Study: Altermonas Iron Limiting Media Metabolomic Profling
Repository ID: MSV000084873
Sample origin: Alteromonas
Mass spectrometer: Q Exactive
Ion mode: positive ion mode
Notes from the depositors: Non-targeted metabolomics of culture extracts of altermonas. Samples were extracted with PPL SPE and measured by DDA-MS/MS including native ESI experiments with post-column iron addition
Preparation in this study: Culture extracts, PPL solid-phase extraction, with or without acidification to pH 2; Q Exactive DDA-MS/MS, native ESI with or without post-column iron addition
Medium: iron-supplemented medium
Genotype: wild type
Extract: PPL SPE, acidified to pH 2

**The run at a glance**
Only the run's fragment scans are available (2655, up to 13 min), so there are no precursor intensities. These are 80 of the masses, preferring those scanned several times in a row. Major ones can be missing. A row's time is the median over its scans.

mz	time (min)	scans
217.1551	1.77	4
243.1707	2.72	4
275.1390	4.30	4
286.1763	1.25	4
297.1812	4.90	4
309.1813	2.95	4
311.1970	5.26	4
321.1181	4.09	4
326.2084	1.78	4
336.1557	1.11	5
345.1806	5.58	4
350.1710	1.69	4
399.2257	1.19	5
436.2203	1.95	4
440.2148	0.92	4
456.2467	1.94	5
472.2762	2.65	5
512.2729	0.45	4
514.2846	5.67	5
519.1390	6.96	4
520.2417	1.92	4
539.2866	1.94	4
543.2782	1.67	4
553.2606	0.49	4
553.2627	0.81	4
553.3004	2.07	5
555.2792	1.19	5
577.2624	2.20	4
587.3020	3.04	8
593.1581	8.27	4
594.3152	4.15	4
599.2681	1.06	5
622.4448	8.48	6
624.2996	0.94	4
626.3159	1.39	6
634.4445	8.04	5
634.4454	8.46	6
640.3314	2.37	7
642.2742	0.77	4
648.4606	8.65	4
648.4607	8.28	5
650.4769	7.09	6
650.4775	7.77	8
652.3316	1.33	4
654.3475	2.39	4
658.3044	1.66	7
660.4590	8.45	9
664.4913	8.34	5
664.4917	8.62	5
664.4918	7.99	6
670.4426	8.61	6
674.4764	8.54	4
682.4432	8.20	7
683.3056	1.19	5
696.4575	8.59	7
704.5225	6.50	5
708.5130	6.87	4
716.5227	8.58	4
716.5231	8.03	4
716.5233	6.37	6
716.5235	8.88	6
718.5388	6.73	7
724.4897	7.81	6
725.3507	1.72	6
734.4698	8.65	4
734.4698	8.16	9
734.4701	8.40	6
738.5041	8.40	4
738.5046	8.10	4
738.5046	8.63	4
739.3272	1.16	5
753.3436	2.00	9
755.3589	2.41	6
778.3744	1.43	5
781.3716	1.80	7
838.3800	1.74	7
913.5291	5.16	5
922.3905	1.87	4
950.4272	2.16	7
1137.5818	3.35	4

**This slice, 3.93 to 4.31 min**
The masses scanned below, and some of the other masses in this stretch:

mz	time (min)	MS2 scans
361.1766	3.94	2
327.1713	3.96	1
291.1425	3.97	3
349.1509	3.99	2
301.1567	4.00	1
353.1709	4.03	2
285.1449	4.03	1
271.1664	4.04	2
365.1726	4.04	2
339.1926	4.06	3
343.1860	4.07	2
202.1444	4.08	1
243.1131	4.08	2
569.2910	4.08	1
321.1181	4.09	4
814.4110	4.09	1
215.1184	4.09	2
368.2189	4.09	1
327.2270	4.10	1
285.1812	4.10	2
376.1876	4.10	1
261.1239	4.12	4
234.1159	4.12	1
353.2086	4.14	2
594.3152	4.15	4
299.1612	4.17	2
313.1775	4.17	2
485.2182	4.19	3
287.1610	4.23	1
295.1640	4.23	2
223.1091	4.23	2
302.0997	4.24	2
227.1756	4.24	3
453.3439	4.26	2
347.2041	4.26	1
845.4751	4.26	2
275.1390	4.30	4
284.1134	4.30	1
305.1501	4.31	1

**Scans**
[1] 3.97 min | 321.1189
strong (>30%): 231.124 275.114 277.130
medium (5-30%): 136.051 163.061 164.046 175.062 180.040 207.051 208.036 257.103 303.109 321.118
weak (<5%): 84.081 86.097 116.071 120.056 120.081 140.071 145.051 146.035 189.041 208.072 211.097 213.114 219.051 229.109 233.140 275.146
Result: C14H17N4O5+; most likely C14H16N4O5 as [M+H]+. No structure assigned. Confidence 1.00. Class: Carboxylic acids and derivatives.
Peak formulas, by exact mass: 321.118: C14H17N4O5+ precursor | 303.109: C14H15N4O4+ | 277.130: C13H17N4O3+ | 275.114: C13H15N4O3+ | 257.103: C13H13N4O2+ | 231.124: C12H15N4O+ | 208.036: C8H6N3O4+ | 207.051: C8H7N4O3+ | 180.040: C7H6N3O3+ | 175.062: C8H7N4O+ | 164.046: C7H6N3O2+ | 163.061: C7H7N4O+ | 136.051: C6H6N3O+

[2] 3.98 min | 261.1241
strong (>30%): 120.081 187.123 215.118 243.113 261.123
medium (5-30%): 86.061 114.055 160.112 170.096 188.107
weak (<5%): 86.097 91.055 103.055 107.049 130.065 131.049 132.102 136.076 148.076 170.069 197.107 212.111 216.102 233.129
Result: [M+H]+ of C14H16N2O3; probably cyclo(-L-Phe-D-6-Hyp), O=C1C(Cc2ccccc2)N=C(O)C2(O)CCCN12 or a near isomer. Confidence 0.72. Class: Carboxylic acids and derivatives.
Peak formulas, by exact mass: 261.123: C14H17N2O3+ precursor | 243.113: C14H15N2O2+ | 215.118: C13H15N2O+ | 188.107: C12H14NO+ | 187.123: C12H15N2+ | 170.096: C12H12N+ | 160.112: C11H14N+ | 131.049: C9H7O+ | 120.081: C8H10N+ | 114.055: C5H8NO2+ | 86.061: C4H8NO+

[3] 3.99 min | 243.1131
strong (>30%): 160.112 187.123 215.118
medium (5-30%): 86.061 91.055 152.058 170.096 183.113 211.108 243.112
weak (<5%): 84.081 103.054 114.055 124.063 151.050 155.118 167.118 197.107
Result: Ion formula C14H15N2O2+; adduct and structure open. Confidence 0.99.
Peak formulas, by exact mass: 243.112: C14H15N2O2+ precursor | 215.118: C13H15N2O+ | 197.107: C13H13N2+ | 187.123: C12H15N2+ | 170.096: C12H12N+ | 160.112: C11H14N+ | 91.055: C7H7+ | 86.061: C4H8NO+

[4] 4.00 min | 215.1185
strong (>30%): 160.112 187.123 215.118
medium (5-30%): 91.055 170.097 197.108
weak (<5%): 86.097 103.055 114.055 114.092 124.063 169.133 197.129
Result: Ion formula C13H15N2O+; adduct and structure open. Confidence 0.97.
Peak formulas, by exact mass: 215.118: C13H15N2O+ precursor | 197.108: C13H13N2+ | 187.123: C12H15N2+ | 170.097: C12H12N+ | 160.112: C11H14N+ | 91.055: C7H7+

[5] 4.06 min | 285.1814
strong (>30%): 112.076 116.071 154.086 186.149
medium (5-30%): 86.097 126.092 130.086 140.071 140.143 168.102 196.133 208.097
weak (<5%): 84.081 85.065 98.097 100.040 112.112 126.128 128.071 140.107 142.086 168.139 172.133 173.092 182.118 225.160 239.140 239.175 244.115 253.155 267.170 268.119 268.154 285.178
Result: Ion formula C14H25N2O4+; adduct and structure open. Confidence 0.99. Class: Carboxylic acids and derivatives.
Peak formulas, by exact mass: 208.097: C11H14NO3+ | 196.133: C11H18NO2+ | 186.149: C10H20NO2+ | 172.133: C9H18NO2+ | 168.102: C9H14NO2+ | 154.086: C8H12NO2+ | 140.143: C9H18N+ | 140.071: C7H10NO2+ | 130.086: C6H12NO2+ | 126.092: C7H12NO+ | 116.071: C5H10NO2+ | 112.076: C6H10NO+ | 86.097: C5H12N+

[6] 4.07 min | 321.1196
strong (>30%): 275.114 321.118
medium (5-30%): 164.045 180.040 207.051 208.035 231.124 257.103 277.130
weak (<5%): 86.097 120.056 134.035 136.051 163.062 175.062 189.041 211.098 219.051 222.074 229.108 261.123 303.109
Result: C14H17N4O5+; most likely C14H16N4O5 as [M+H]+. No structure assigned. Confidence 1.00. Class: Carboxylic acids and derivatives.
Peak formulas, by exact mass: 321.118: C14H17N4O5+ precursor | 303.109: C14H15N4O4+ | 277.130: C13H17N4O3+ | 275.114: C13H15N4O3+ | 257.103: C13H13N4O2+ | 231.124: C12H15N4O+ | 208.035: C8H6N3O4+ | 207.051: C8H7N4O3+ | 180.040: C7H6N3O3+ | 175.062: C8H7N4O+ | 164.045: C7H6N3O2+

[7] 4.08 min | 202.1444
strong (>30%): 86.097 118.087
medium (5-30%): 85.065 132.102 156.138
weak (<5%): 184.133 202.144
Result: C10H20NO3+; most likely C10H19NO3 as [M+H]+. No structure assigned. Confidence 0.99. Class: Carboxylic acids and derivatives.
Peak formulas, by exact mass: 202.144: C10H20NO3+ precursor | 156.138: C9H18NO+ | 132.102: C6H14NO2+ | 118.087: C5H12NO2+ | 86.097: C5H12N+ | 85.065: C5H9O+

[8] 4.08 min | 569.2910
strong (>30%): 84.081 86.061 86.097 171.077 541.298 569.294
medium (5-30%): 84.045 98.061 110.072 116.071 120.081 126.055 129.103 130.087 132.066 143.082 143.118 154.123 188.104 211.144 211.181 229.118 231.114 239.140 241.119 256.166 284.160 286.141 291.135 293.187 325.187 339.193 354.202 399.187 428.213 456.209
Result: C25H41N6O9+; most likely C25H40N6O9 as [M+H]+. No structure assigned. Confidence 0.95.
Peak formulas, by exact mass: 569.294: C25H41N6O9+ precursor | 541.298: C24H41N6O8+ | 456.209: C19H30N5O8+ | 428.213: C18H30N5O7+ | 399.187: C17H27N4O7+ | 354.202: C17H28N3O5+ | 339.193: C17H27N2O5+ | 293.187: C16H25N2O3+ | 286.141: C12H20N3O5+ | 284.160: C13H22N3O4+ | 256.166: C12H22N3O3+ | 241.119: C11H17N2O4+ | 239.140: C12H19N2O3+ | 231.114: C13H15N2O2+ | 229.118: C10H17N2O4+ | 211.181: C12H23N2O+ | 211.144: C11H19N2O2+ | 188.104: C7H14N3O3+ | 171.077: C7H11N2O3+ | 154.123: C9H16NO+ | 143.118: C7H15N2O+ | 143.082: C6H11N2O2+ | 132.066: C5H10NO3+ | 130.087: C6H12NO2+ | 129.103: C6H13N2O+ | 126.055: C6H8NO2+ | 120.081: C8H10N+ | 116.071: C5H10NO2+ | 110.072: C5H8N3+ | 98.061: C5H8NO+ | 86.097: C5H12N+ | 86.061: C4H8NO+ | 84.081: C5H10N+ | 84.045: C4H6NO+

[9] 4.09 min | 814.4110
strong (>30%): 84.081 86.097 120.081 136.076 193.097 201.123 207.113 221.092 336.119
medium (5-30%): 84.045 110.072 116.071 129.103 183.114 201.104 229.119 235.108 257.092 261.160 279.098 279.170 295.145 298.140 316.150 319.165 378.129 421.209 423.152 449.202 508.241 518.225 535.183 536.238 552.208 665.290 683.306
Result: By mass alone: 136.076 C8H10NO+, 129.103 C6H13N2O+, 120.081 C8H10N+, 116.071 C5H10NO2+, 86.097 C5H12N+, 84.081 C5H10N+, 84.045 C4H6NO+. Possible markers: 136.076 (tyrosine immonium), 120.081 (phenylalanine immonium), 86.097 (leucine or isoleucine immonium).

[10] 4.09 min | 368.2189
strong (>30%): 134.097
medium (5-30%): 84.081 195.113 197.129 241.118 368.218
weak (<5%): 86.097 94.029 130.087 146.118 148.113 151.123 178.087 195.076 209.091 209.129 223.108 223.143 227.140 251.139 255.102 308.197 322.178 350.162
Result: Tentative formulas, best first: C18H30N3O5+, score 0.56. If right, neutral C18H29N3O5, [M+H]+. If C18H30N3O5+: fragment formulas: 241.118 C11H17N2O4+, 223.108 C11H15N2O3+, 197.129 C10H17N2O2+, 195.113 C10H15N2O2+, 134.097 C9H12N+, 86.097 C5H12N+, 84.081 C5H10N+.

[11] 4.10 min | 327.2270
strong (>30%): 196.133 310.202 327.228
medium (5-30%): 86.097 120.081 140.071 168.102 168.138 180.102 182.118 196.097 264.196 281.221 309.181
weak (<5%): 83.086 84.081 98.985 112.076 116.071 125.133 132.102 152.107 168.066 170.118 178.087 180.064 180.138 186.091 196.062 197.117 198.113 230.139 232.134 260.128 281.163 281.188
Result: C17H31N2O4+; most likely C17H30N2O4 as [M+H]+. No structure assigned. Confidence 0.85. Class: Carboxylic acids and derivatives.
Peak formulas, by exact mass: 327.228: C17H31N2O4+ precursor | 310.202: C17H28NO4+ | 264.196: C16H26NO2+ | 230.139: C11H20NO4+ | 196.133: C11H18NO2+ | 196.097: C10H14NO3+ | 182.118: C10H16NO2+ | 180.102: C10H14NO2+ | 168.138: C10H18NO+ | 168.102: C9H14NO2+ | 140.071: C7H10NO2+ | 120.081: C8H10N+ | 86.097: C5H12N+ | 83.086: C6H11+

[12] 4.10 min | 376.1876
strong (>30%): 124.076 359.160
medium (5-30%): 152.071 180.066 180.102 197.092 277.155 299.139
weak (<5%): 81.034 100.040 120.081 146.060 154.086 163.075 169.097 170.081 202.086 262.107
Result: Tentative composition C19H26N3O5+. Confidence 0.86.
Peak formulas, by exact mass: 359.160: C19H23N2O5+ | 299.139: C17H19N2O3+ | 277.155: C15H21N2O3+ | 197.092: C9H13N2O3+ | 180.102: C10H14NO2+ | 180.066: C9H10NO3+ | 152.071: C8H10NO2+ | 124.076: C7H10NO+ | 120.081: C8H10N+

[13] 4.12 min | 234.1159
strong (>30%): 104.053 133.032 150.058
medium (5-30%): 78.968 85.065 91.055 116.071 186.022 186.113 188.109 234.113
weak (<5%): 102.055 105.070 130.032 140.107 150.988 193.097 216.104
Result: C10H20NO3S+; most likely C10H19NO3S as [M+H]+. No structure assigned. Confidence 0.98. Class: Carboxylic acids and derivatives.
Peak formulas, by exact mass: 186.113: C9H16NO3+ | 150.058: C5H12NO2S+ | 140.107: C8H14NO+ | 133.032: C5H9O2S+ | 116.071: C5H10NO2+ | 104.053: C4H10NS+ | 91.055: C7H7+ | 85.065: C5H9O+

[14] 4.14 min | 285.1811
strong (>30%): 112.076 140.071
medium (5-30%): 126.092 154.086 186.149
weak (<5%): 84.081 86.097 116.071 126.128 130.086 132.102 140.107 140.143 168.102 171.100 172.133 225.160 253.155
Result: C14H25N2O4+; most likely C14H24N2O4 as [M+H]+. No structure assigned. Confidence 0.94. Class: Carboxylic acids and derivatives.
Peak formulas, by exact mass: 186.149: C10H20NO2+ | 154.086: C8H12NO2+ | 140.071: C7H10NO2+ | 126.092: C7H12NO+ | 112.076: C6H10NO+ | 86.097: C5H12N+

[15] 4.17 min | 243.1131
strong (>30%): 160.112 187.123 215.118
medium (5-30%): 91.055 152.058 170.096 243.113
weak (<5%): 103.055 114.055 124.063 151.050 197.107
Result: Ion formula C14H15N2O2+; adduct and structure open. Confidence 0.99.
Peak formulas, by exact mass: 243.113: C14H15N2O2+ precursor | 215.118: C13H15N2O+ | 197.107: C13H13N2+ | 187.123: C12H15N2+ | 170.096: C12H12N+ | 160.112: C11H14N+ | 152.058: C7H8N2O2+• | 91.055: C7H7+

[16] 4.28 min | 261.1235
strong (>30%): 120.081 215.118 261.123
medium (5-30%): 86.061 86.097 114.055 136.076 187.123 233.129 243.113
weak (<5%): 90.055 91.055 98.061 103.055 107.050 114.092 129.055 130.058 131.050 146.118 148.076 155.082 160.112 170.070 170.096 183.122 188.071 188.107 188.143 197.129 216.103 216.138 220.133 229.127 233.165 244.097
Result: Ion formula C14H17N2O3+; adduct and structure open. Confidence 1.00. Class: Carboxylic acids and derivatives.
Peak formulas, by exact mass: 261.123: C14H17N2O3+ precursor | 243.113: C14H15N2O2+ | 233.129: C13H17N2O2+ | 215.118: C13H15N2O+ | 187.123: C12H15N2+ | 160.112: C11H14N+ | 136.076: C8H10NO+ | 120.081: C8H10N+ | 114.055: C5H8NO2+ | 107.050: C7H7O+ | 86.097: C5H12N+ | 86.061: C4H8NO+

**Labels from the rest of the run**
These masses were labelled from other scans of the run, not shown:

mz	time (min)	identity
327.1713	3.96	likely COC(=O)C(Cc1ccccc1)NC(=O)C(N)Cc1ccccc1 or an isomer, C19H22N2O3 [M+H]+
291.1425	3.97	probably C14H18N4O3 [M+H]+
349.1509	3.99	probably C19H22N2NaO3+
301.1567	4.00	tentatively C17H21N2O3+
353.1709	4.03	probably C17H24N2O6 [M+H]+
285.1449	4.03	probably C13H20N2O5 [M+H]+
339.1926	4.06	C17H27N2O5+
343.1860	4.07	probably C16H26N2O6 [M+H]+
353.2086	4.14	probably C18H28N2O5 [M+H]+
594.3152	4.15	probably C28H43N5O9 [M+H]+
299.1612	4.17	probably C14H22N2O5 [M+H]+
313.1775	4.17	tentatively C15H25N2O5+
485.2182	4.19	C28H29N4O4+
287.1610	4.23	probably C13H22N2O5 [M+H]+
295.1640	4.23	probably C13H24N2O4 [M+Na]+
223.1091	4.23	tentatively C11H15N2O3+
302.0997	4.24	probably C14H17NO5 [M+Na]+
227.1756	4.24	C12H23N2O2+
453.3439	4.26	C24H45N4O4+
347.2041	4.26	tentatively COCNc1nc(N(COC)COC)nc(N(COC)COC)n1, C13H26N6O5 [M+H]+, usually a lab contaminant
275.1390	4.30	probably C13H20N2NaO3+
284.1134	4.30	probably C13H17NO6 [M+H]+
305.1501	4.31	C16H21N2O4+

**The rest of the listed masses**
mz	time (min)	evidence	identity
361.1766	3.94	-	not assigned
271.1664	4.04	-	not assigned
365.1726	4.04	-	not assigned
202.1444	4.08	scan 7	probably C10H19NO3 [M+H]+
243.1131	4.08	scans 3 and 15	C14H15N2O2+
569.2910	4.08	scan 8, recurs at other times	probably C25H40N6O9 [M+H]+ (perhaps background, or a peak's tail)
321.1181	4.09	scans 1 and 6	probably C14H16N4O5 [M+H]+
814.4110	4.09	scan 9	not assigned
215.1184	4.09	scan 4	C13H15N2O+
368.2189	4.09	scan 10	not assigned
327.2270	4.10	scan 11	probably C17H30N2O4 [M+H]+
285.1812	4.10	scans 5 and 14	probably C14H24N2O4 [M+H]+
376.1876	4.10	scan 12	tentatively C19H26N3O5+
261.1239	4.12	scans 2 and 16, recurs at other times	likely cyclo(-L-Phe-D-6-Hyp) or an isomer, C14H16N2O3 [M+H]+ (perhaps background, or a peak's tail)
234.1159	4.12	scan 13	probably C10H19NO3S [M+H]+
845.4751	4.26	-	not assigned